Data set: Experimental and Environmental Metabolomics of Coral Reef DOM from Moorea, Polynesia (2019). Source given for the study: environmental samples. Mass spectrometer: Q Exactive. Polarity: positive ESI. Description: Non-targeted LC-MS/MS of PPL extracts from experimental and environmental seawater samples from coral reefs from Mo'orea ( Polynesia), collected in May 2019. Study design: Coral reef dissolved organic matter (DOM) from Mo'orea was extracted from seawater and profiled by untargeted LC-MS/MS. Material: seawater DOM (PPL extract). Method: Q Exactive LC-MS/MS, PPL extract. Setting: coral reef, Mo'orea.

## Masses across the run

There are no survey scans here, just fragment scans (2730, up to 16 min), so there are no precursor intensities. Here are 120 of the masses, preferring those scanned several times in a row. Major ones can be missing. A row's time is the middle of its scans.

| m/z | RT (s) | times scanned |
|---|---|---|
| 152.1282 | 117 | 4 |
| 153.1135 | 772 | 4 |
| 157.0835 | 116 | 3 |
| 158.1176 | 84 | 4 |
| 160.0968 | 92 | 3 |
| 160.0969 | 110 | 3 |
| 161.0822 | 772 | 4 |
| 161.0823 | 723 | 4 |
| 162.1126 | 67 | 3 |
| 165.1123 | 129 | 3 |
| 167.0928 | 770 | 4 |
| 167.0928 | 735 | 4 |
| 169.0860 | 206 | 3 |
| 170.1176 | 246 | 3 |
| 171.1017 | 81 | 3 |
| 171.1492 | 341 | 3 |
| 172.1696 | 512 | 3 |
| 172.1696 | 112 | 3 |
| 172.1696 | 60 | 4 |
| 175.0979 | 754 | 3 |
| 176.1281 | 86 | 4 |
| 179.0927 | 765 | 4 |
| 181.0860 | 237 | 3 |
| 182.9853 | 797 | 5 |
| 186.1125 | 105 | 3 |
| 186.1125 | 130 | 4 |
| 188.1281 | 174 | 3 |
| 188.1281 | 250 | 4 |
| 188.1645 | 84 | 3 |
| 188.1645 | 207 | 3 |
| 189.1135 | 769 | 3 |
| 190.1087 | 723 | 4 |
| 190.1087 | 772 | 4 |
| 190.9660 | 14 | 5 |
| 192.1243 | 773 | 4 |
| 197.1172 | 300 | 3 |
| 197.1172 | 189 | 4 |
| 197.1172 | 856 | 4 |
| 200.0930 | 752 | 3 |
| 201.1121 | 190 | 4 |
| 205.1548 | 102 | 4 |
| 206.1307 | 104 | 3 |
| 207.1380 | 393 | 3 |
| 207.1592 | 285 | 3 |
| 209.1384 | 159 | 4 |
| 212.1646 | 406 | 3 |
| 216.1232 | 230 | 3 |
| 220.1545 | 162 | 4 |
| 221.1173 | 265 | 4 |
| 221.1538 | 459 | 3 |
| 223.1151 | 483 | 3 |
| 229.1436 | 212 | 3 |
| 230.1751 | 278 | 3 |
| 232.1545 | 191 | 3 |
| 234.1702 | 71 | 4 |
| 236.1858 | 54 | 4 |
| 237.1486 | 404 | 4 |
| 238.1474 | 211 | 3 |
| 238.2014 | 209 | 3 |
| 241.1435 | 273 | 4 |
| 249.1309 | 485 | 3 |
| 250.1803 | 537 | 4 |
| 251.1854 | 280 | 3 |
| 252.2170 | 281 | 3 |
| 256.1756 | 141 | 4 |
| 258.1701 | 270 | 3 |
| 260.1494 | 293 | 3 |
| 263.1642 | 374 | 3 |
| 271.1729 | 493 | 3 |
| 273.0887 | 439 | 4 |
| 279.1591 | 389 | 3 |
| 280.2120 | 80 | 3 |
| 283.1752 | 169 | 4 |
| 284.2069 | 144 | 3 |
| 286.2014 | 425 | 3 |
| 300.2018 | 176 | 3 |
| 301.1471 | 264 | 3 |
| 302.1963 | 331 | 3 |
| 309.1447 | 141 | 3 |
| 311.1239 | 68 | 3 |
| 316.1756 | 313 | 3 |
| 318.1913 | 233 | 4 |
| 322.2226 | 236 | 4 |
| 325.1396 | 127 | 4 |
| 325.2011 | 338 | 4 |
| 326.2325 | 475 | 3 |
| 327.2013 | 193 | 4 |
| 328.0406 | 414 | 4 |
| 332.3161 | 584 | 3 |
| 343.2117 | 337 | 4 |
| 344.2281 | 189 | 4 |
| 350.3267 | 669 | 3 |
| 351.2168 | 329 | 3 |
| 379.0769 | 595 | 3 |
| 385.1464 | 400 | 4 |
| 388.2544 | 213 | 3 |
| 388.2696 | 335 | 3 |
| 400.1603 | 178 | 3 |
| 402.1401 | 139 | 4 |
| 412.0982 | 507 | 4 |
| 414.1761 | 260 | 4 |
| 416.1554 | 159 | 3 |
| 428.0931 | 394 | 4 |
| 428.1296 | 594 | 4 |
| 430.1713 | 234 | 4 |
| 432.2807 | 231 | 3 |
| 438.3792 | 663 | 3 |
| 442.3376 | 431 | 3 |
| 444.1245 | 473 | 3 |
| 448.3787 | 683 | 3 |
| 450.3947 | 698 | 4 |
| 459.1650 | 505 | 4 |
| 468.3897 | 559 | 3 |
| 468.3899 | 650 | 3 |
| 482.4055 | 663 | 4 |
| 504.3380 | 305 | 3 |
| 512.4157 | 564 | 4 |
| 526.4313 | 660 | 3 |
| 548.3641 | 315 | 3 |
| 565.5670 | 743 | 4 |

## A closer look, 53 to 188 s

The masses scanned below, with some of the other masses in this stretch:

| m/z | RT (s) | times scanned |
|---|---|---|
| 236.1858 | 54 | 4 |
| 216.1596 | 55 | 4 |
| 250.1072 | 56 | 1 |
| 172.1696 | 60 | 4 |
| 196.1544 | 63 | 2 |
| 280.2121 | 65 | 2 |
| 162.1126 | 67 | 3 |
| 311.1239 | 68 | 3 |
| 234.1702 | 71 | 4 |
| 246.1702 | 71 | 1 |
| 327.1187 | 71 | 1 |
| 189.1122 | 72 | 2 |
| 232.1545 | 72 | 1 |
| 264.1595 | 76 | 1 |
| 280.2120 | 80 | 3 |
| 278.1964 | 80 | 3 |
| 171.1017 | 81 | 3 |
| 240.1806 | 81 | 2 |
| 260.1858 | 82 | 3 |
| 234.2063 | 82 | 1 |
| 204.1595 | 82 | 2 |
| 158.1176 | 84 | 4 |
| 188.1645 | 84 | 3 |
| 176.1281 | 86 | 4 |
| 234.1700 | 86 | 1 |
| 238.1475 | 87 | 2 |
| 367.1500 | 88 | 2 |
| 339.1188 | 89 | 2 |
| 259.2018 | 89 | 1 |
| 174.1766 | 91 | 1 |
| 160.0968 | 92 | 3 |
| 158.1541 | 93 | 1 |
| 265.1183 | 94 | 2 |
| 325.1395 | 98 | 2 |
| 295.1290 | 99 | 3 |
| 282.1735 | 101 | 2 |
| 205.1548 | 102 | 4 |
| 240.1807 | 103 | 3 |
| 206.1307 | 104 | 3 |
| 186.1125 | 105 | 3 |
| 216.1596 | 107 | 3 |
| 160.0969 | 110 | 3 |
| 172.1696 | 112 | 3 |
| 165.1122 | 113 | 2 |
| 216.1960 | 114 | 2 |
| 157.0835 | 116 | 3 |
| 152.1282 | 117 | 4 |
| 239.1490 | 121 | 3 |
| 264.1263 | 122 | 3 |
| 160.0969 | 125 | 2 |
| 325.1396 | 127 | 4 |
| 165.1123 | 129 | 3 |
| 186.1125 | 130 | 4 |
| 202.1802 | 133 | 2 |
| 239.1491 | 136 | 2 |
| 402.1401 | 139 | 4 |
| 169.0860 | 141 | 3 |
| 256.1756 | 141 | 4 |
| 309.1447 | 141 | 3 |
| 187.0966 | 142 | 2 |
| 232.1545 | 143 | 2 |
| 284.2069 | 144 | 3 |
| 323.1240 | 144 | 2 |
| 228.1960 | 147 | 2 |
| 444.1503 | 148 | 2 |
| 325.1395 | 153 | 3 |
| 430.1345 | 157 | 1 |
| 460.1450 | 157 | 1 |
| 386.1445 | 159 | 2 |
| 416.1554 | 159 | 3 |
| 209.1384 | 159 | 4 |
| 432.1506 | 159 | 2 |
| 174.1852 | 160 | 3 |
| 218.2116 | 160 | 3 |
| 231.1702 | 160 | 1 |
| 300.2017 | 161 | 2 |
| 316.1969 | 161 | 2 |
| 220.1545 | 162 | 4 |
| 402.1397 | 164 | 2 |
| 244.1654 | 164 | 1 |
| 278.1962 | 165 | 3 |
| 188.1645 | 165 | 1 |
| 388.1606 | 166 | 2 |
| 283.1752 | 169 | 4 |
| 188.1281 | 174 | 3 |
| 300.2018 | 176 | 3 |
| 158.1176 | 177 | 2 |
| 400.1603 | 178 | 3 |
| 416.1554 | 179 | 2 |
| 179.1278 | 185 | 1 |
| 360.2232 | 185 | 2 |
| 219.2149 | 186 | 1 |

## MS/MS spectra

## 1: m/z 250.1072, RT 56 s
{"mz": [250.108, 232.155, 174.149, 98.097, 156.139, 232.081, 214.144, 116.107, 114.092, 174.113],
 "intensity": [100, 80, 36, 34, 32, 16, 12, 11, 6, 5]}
Composition C13H16NO4+; not identified further. This scan alone may not settle the call.

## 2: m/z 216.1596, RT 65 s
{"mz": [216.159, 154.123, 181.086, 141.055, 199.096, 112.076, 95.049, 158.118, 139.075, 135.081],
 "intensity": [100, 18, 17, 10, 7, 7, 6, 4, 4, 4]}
Best ion formula, uncertain: C11H22NO3+.
Annotated peaks: 216.159 = precursor; 158.118 = C8H16NO2+ loss of C3H6O; 154.123 = C9H16NO+ loss of C2H6O2; 139.075 = C8H11O2+; 135.081 = C9H11O+; 112.076 = C6H10NO+; 95.049 = C6H7O+

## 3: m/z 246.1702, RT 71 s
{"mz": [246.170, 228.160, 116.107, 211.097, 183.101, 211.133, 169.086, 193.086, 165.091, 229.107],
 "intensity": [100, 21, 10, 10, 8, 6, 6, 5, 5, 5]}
Composition C12H24NO4+; not identified further.
Annotated peaks: 246.170 = precursor; 228.160 = C12H22NO3+ loss of H2O; 211.133 = C12H19O3+ loss of H2O + NH3; 183.101 = C10H15O3+; 169.086 = C9H13O3+; 165.091 = C10H13O2+; 116.107 = C6H14NO+

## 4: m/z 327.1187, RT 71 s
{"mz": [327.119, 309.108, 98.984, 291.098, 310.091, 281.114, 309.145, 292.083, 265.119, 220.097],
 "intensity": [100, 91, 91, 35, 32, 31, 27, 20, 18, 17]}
Composition C14H19N2O7+; not identified further.
Annotated peaks: 327.119 = precursor; 309.108 = C14H17N2O6+ loss of H2O; 291.098 = C14H15N2O5+ loss of 2 H2O; 281.114 = C13H17N2O5+ loss of CH2O2; 265.119 = C13H17N2O4+ loss of CH2O3; 220.097 = C12H14NO3+

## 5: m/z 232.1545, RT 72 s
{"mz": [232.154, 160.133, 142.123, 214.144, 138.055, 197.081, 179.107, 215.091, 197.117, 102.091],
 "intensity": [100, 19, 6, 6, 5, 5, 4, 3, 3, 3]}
Composition C11H22NO4+; not identified further.
Annotated peaks: 232.154 = precursor; 214.144 = C11H20NO3+ loss of H2O; 197.117 = C11H17O3+ loss of H2O + NH3; 179.107 = C11H15O2+ loss of 2 H2O + NH3; 160.133 = C8H18NO2+ loss of C3H4O2; 142.123 = C8H16NO+ loss of C3H6O3; 102.091 = C5H12NO+

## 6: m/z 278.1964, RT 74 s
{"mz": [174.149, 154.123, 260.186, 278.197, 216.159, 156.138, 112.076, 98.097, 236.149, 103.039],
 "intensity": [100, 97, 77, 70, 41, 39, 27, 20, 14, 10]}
Likely formula C13H27NO5 ([M+H]+, ion C13H28NO5+).
Annotated peaks: 278.197 = precursor; 260.186 = C13H26NO4+ loss of H2O; 236.149 = C10H22NO5+ loss of C3H6; 216.159 = C11H22NO3+ loss of C2H6O2; 174.149 = C9H20NO2+; 156.138 = C9H18NO+; 112.076 = C6H10NO+; 103.039 = C4H7O3+; 98.097 = C6H12N+

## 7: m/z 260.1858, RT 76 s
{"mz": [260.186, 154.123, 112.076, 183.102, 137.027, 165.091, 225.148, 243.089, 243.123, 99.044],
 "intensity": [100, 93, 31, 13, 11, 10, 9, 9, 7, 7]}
Composition C13H26NO4+; not identified further.
Annotated peaks: 260.186 = precursor; 225.148 = C13H21O3+ loss of H2O + NH3; 183.102 = C10H15O3+; 165.091 = C10H13O2+; 154.123 = C9H16NO+; 112.076 = C6H10NO+; 99.044 = C5H7O2+

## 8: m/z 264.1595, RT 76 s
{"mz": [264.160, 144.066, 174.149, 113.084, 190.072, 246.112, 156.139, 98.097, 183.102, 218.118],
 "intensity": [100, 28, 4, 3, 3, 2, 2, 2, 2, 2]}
Composition C15H22NO3+; not identified further.
Annotated peaks: 264.160 = precursor; 218.118 = C13H16NO2+ loss of C2H6O; 183.102 = C10H15O3+ loss of C5H7N; 156.139 = C9H18NO+; 144.066 = C6H10NO3+; 98.097 = C6H12N+

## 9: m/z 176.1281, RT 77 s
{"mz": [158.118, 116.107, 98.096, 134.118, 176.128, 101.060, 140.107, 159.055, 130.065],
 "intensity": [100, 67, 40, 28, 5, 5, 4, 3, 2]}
Likely formula C8H17NO3 ([M+H]+, ion C8H18NO3+).
Candidates for C8H17NO3 [M+H]+, with the chance of each: N,N-bis(2-hydroxypropyl)acetamide, CC(=O)N(CC(C)O)CC(C)O 0.12; something else 0.88
Annotated peaks: 176.128 = precursor; 158.118 = C8H16NO2+ loss of H2O; 140.107 = C8H14NO+ loss of 2 H2O; 134.118 = C6H16NO2+ loss of C2H2O; 116.107 = C6H14NO+ loss of C2H4O2; 101.060 = C5H9O2+ loss of C3H9NO; 98.096 = C6H12N+ loss of C2H6O3

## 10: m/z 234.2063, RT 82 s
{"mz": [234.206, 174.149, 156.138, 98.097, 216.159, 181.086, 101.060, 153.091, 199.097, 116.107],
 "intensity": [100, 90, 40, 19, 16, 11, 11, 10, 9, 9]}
Likely formula C12H27NO3 ([M+H]+, ion C12H28NO3+).
Annotated peaks: 234.206 = precursor; 174.149 = C9H20NO2+ loss of C3H8O; 156.138 = C9H18NO+; 116.107 = C6H14NO+; 101.060 = C5H9O2+; 98.097 = C6H12N+

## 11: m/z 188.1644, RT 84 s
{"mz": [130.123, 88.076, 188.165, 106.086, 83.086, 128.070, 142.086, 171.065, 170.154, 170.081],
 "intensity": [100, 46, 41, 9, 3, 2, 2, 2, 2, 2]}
Composition C10H22NO2+; not identified further.
Annotated peaks: 188.165 = precursor; 130.123 = C7H16NO+ loss of C3H6O; 106.086 = C4H12NO2+ loss of C6H10; 88.076 = C4H10NO+

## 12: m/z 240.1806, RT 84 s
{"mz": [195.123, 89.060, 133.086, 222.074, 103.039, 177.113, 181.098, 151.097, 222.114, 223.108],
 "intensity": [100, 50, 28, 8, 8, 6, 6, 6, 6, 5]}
Likely formula C10H22O5 ([M+NH4]+, ion C10H26NO5+).
Candidates for C10H22O5 [M+NH4]+, with the chance of each: 3,6,9,12-Tetraoxatetradecan-1-ol, CCOCCOCCOCCOCCO 0.43; something else 0.57
Annotated peaks: 195.123 = C8H19O5+ loss of C2H7N; 177.113 = C8H17O4+; 151.097 = C6H15O4+ loss of C4H11NO; 103.039 = C4H7O3+; 89.060 = C4H9O2+

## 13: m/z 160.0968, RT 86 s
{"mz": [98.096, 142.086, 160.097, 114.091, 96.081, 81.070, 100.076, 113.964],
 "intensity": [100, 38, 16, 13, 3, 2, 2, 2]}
Likely formula C7H13NO3 ([M+H]+, ion C7H14NO3+).
Candidates for C7H13NO3 [M+H]+, with the chance of each: 7-amino-3-oxoheptanoic acid, NCCCCC(=O)CC(=O)O 0.10; something else 0.90
Annotated peaks: 160.097 = precursor; 142.086 = C7H12NO2+ loss of H2O; 114.091 = C6H12NO+ loss of CH2O2; 98.096 = C6H12N+ loss of CH2O3

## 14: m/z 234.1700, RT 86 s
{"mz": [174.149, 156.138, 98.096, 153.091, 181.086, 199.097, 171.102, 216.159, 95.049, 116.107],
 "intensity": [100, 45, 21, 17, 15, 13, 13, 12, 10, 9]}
Composition C11H24NO4+; not identified further.
Annotated peaks: 216.159 = C11H22NO3+ loss of H2O; 174.149 = C9H20NO2+ loss of C2H4O2; 171.102 = C9H15O3+; 156.138 = C9H18NO+ loss of C2H6O3; 153.091 = C9H13O2+; 116.107 = C6H14NO+; 98.096 = C6H12N+; 95.049 = C6H7O+

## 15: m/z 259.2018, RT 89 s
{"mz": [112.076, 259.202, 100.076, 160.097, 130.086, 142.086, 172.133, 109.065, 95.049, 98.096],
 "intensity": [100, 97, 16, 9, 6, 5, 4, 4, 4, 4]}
Composition C13H27N2O3+; not identified further.
Annotated peaks: 259.202 = precursor; 172.133 = C9H18NO2+ loss of C4H9NO; 160.097 = C7H14NO3+ loss of C6H13N; 142.086 = C7H12NO2+; 130.086 = C6H12NO2+; 112.076 = C6H10NO+; 109.065 = C7H9O+; 100.076 = C5H10NO+; 98.096 = C6H12N+; 95.049 = C6H7O+

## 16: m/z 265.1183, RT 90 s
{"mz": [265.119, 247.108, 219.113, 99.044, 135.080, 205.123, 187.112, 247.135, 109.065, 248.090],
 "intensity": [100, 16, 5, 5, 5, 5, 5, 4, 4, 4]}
Composition C13H17N2O4+; not identified further.
Annotated peaks: 265.119 = precursor; 247.108 = C13H15N2O3+ loss of H2O; 219.113 = C12H15N2O2+ loss of CH2O2; 135.080 = C9H11O+; 109.065 = C7H9O+; 99.044 = C5H7O2+

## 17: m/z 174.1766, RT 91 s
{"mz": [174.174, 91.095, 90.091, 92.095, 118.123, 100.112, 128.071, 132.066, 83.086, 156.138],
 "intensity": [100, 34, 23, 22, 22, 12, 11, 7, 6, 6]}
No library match. No confident formula.

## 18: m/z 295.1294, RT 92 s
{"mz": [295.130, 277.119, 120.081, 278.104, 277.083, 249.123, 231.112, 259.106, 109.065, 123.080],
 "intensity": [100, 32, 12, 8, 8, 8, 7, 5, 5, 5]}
Best ion formula, uncertain: C14H19N2O5+.
Annotated peaks: 295.130 = precursor; 277.119 = C14H17N2O4+ loss of H2O; 249.123 = C13H17N2O3+ loss of CH2O2; 231.112 = C13H15N2O2+ loss of CH2O2 + H2O; 120.081 = C8H10N+; 109.065 = C7H9O+

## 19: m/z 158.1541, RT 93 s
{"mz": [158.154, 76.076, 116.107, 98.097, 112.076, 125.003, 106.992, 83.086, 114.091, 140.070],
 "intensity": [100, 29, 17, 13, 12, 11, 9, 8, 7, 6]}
Likely formula C9H19NO ([M+H]+, ion C9H20NO+).
Annotated peaks: 158.154 = precursor; 116.107 = C6H14NO+ loss of C3H6; 114.091 = C6H12NO+ loss of C3H8; 98.097 = C6H12N+ loss of C3H8O; 83.086 = C6H11+ loss of C3H9NO; 76.076 = C3H10NO+ loss of C6H10

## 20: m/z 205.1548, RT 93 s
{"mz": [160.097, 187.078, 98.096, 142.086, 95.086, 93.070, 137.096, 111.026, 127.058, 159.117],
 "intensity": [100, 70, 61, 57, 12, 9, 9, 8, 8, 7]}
Composition C9H21N2O3+; not identified further.
Annotated peaks: 160.097 = C7H14NO3+ loss of C2H7N; 142.086 = C7H12NO2+; 98.096 = C6H12N+; 95.086 = C7H11+; 93.070 = C7H9+

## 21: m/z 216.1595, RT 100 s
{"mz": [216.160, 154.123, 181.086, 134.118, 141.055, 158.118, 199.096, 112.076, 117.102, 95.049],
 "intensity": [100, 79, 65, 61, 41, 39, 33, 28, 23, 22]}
Composition C11H22NO3+; not identified further.
Annotated peaks: 216.160 = precursor; 158.118 = C8H16NO2+ loss of C3H6O; 154.123 = C9H16NO+ loss of C2H6O2; 134.118 = C6H16NO2+ loss of C5H6O; 112.076 = C6H10NO+; 95.049 = C6H7O+

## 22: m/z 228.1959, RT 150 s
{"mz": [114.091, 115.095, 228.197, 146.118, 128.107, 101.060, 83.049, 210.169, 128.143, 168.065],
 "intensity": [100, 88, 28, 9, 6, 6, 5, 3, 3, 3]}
Likely formula C13H25NO2 ([M+H]+, ion C13H26NO2+).
Annotated peaks: 228.197 = precursor; 146.118 = C7H16NO2+ loss of C6H10; 128.107 = C7H14NO+; 114.091 = C6H12NO+; 101.060 = C5H9O2+; 83.049 = C5H7O+

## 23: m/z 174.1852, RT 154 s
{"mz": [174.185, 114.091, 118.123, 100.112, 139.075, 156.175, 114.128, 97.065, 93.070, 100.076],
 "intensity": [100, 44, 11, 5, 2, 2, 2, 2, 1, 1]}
Composition C10H24NO+; not identified further.

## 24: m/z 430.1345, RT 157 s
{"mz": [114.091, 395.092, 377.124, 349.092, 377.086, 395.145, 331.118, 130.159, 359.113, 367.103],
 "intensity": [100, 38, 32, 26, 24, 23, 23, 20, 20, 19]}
Composition C18H24NO11+; not identified further.

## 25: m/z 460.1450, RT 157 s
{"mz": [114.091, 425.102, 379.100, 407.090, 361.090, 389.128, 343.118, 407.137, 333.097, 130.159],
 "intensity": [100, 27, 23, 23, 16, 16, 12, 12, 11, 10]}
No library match. No confident formula. Fragments with one fitting formula: 130.159 C8H20N+, 114.091 C6H12NO+.

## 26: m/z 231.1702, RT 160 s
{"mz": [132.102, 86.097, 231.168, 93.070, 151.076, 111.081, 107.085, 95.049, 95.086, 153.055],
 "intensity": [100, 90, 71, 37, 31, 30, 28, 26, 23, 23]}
Likely formula C11H22N2O3 ([M+H]+, ion C11H23N2O3+). This scan alone may not settle the call.
Annotated peaks: 231.168 = precursor; 132.102 = C6H14NO2+ loss of C5H9NO; 111.081 = C7H11O+; 107.085 = C8H11+; 95.086 = C7H11+; 95.049 = C6H7O+; 93.070 = C7H9+; 86.097 = C5H12N+

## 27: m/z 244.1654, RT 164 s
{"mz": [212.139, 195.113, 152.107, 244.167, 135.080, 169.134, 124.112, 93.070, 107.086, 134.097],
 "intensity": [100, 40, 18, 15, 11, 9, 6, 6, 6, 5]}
Likely formula C11H21N3O3 ([M+H]+, ion C11H22N3O3+).
Annotated peaks: 244.167 = precursor; 212.139 = C10H18N3O2+ loss of CH4O; 195.113 = C10H15N2O2+; 169.134 = C9H17N2O+ loss of C2H5NO2; 152.107 = C9H14NO+ loss of C2H8N2O2; 135.080 = C9H11O+; 134.097 = C9H12N+; 124.112 = C8H14N+; 107.086 = C8H11+; 93.070 = C7H9+

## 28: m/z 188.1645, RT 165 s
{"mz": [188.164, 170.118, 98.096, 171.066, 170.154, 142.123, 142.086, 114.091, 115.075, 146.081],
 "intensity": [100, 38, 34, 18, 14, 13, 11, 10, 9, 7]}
Likely formula C10H21NO2 ([M+H]+, ion C10H22NO2+).

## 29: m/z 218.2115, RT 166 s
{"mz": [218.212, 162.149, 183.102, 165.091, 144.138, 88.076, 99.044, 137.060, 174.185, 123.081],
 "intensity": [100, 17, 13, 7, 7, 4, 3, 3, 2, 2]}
Tentatively dibutyl-bis(2-hydroxyethyl)azanium, CCCC[N+](CCO)(CCO)CCCC or a related isomer (C12H28NO2, [M]+).

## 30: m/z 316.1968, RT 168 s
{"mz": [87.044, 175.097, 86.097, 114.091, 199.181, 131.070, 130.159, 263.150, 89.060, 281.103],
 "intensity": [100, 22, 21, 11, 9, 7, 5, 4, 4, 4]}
Best ion formula, uncertain: C12H30NO8+.
Annotated peaks: 263.150 = C12H23O6+ loss of 2 H2O + NH3; 131.070 = C6H11O3+; 87.044 = C4H7O2+

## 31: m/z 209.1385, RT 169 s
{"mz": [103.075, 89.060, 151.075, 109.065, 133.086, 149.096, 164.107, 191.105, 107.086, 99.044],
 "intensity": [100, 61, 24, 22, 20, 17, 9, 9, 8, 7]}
Tentatively COCCOCCOCCOCCO or a related isomer (C9H20O5, [M+H]+). This scan alone may not settle the call.
Candidates for C9H20O5 [M+H]+, with the chance of each: COCCOCCOCCOCCO 0.38; something else 0.62
Annotated peaks: 133.086 = C6H13O3+ loss of C3H8O2; 109.065 = C7H9O+; 107.086 = C8H11+; 103.075 = C5H11O2+; 99.044 = C5H7O2+; 89.060 = C4H9O2+

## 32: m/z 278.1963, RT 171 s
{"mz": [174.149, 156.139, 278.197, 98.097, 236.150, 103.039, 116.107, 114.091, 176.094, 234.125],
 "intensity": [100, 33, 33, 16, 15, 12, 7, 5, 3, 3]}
Likely formula C13H27NO5 ([M+H]+, ion C13H28NO5+).
Annotated peaks: 278.197 = precursor; 236.150 = C10H22NO5+ loss of C3H6; 174.149 = C9H20NO2+; 156.139 = C9H18NO+; 116.107 = C6H14NO+; 114.091 = C6H12NO+; 103.039 = C4H7O3+; 98.097 = C6H12N+

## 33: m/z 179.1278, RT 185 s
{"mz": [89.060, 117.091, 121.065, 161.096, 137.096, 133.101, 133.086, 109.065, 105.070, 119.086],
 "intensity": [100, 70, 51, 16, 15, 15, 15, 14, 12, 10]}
Tentatively 2-[2-(2-Ethoxyethoxy)ethoxy]ethanol, CCOCCOCCOCCO or a related isomer (C8H18O4, [M+H]+). Likely class: Organooxygen compounds.
Candidates for C8H18O4 [M+H]+, with the chance of each: 2-[2-(2-Ethoxyethoxy)ethoxy]ethanol, CCOCCOCCOCCO 0.27; something else 0.73
Annotated peaks: 133.086 = C6H13O3+ loss of C2H6O; 117.091 = C6H13O2+ loss of C2H6O2; 109.065 = C7H9O+; 89.060 = C4H9O2+ loss of C4H10O2

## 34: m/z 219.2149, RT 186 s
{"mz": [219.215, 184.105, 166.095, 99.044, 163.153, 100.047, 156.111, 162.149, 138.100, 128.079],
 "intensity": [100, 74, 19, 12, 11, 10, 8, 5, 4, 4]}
Best ion formula, uncertain: C12H28NO2+. What was isolated is the M+1 isotope of that ion.

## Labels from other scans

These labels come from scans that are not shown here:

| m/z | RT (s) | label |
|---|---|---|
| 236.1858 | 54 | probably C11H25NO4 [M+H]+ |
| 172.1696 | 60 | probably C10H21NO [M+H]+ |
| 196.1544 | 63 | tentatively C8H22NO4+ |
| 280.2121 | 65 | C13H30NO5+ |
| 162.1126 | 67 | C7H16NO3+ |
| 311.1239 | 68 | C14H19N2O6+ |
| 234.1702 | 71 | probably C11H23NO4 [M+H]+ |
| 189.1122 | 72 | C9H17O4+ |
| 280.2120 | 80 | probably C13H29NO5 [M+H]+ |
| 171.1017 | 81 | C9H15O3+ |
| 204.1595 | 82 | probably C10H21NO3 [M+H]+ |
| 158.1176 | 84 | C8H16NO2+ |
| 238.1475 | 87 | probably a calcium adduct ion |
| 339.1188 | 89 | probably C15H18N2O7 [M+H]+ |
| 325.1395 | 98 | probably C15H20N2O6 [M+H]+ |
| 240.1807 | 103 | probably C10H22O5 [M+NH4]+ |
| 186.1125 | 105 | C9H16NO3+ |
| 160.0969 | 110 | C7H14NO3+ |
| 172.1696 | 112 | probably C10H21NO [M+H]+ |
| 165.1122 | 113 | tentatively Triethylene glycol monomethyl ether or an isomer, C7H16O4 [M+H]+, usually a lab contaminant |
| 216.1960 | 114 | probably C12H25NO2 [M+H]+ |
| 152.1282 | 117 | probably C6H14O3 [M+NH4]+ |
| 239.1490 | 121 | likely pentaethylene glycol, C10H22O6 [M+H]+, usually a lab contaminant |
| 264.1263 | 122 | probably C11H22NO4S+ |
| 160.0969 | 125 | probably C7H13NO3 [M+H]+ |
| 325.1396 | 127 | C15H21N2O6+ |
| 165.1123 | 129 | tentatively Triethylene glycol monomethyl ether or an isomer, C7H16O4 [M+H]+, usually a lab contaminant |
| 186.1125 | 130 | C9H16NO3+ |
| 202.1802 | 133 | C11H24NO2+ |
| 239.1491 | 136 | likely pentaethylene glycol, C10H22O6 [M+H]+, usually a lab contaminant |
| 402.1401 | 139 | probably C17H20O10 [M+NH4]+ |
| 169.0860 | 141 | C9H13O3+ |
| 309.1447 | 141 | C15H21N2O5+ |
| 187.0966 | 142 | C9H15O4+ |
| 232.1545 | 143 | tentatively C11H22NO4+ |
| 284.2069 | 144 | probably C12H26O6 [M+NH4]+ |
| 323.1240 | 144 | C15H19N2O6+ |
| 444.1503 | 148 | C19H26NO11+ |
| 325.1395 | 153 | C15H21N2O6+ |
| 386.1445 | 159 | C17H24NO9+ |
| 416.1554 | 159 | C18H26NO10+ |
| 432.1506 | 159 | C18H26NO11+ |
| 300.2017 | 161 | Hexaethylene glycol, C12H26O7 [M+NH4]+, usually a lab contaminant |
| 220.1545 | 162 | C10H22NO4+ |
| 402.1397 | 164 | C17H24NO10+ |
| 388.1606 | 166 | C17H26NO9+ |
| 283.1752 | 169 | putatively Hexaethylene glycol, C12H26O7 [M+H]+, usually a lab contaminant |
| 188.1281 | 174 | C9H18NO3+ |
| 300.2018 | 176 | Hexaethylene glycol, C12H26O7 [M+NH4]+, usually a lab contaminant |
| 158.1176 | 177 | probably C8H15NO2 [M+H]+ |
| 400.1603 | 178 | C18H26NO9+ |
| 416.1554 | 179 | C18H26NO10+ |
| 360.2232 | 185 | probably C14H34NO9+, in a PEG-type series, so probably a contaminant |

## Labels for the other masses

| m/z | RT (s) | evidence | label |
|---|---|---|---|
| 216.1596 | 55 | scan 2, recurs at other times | tentatively C11H22NO3+ (perhaps background, or a peak's tail) |
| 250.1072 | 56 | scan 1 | probably C13H16NO4+ |
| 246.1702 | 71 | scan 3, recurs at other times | C12H24NO4+ (perhaps background, or a peak's tail) |
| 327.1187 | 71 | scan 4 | C14H19N2O7+ |
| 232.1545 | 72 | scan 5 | C11H22NO4+ |
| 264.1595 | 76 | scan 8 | C15H22NO3+ |
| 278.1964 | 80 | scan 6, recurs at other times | probably C13H27NO5 [M+H]+ (perhaps background, or a peak's tail) |
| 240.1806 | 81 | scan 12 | probably C10H22O5 [M+NH4]+ |
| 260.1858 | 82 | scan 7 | C13H26NO4+ |
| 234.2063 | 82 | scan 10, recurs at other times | probably C12H27NO3 [M+H]+ (perhaps background, or a peak's tail) |
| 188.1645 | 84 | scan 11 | C10H22NO2+ |
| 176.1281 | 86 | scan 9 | probably C8H17NO3 [M+H]+ |
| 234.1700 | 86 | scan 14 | C11H24NO4+ |
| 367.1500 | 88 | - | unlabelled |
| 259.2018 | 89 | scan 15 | C13H27N2O3+ |
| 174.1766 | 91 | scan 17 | unlabelled |
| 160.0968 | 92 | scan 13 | probably C7H13NO3 [M+H]+ |
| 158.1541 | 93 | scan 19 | probably C9H19NO [M+H]+ |
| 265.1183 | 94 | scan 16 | C13H17N2O4+ |
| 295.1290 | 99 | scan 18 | tentatively C14H19N2O5+ |
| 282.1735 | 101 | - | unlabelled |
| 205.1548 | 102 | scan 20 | C9H21N2O3+ |
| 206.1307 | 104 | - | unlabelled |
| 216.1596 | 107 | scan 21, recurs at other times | C11H22NO3+ (perhaps background, or a peak's tail) |
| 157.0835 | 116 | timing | probably [M+Na]+ of the molecule that gives 152.1282 (C6H14O3) |
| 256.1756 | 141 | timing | probably [M+NH4]+ of the molecule that gives 239.1491 (likely pentaethylene glycol), usually a lab contaminant |
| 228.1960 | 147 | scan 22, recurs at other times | probably C13H25NO2 [M+H]+ (perhaps background, or a peak's tail) |
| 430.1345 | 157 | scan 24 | probably C18H24NO11+ |
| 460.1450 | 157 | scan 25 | unlabelled |
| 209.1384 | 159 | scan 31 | tentatively COCCOCCOCCOCCO or an isomer, C9H20O5 [M+H]+, usually a lab contaminant |
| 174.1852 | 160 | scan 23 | probably C10H24NO+ |
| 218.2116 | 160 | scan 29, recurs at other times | tentatively dibutyl-bis(2-hydroxyethyl)azanium or an isomer, C12H28NO2 [M]+ (perhaps background, or a peak's tail) |
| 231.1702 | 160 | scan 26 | probably C11H22N2O3 [M+H]+ |
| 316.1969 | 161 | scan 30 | tentatively C12H30NO8+, in a PEG-type series, so probably a contaminant |
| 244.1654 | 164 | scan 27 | probably C11H21N3O3 [M+H]+ |
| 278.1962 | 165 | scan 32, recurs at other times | probably C13H27NO5 [M+H]+ (perhaps background, or a peak's tail) |
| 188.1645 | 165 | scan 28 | probably C10H21NO2 [M+H]+ |
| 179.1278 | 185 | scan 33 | tentatively 2-[2-(2-Ethoxyethoxy)ethoxy]ethanol or an isomer, C8H18O4 [M+H]+, usually a lab contaminant |
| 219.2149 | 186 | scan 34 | perhaps an isotope peak of C12H28NO2+ |

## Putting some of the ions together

- At 117 s, 2 masses probably come from one molecule, C6H14O3: 152.1282 [M+NH4]+ and 157.0835 [M+Na]+.
- At 136 s, 2 masses probably come from one molecule, likely pentaethylene glycol (C10H22O6), usually a lab contaminant: 239.1491 [M+H]+ and 256.1756 [M+NH4]+.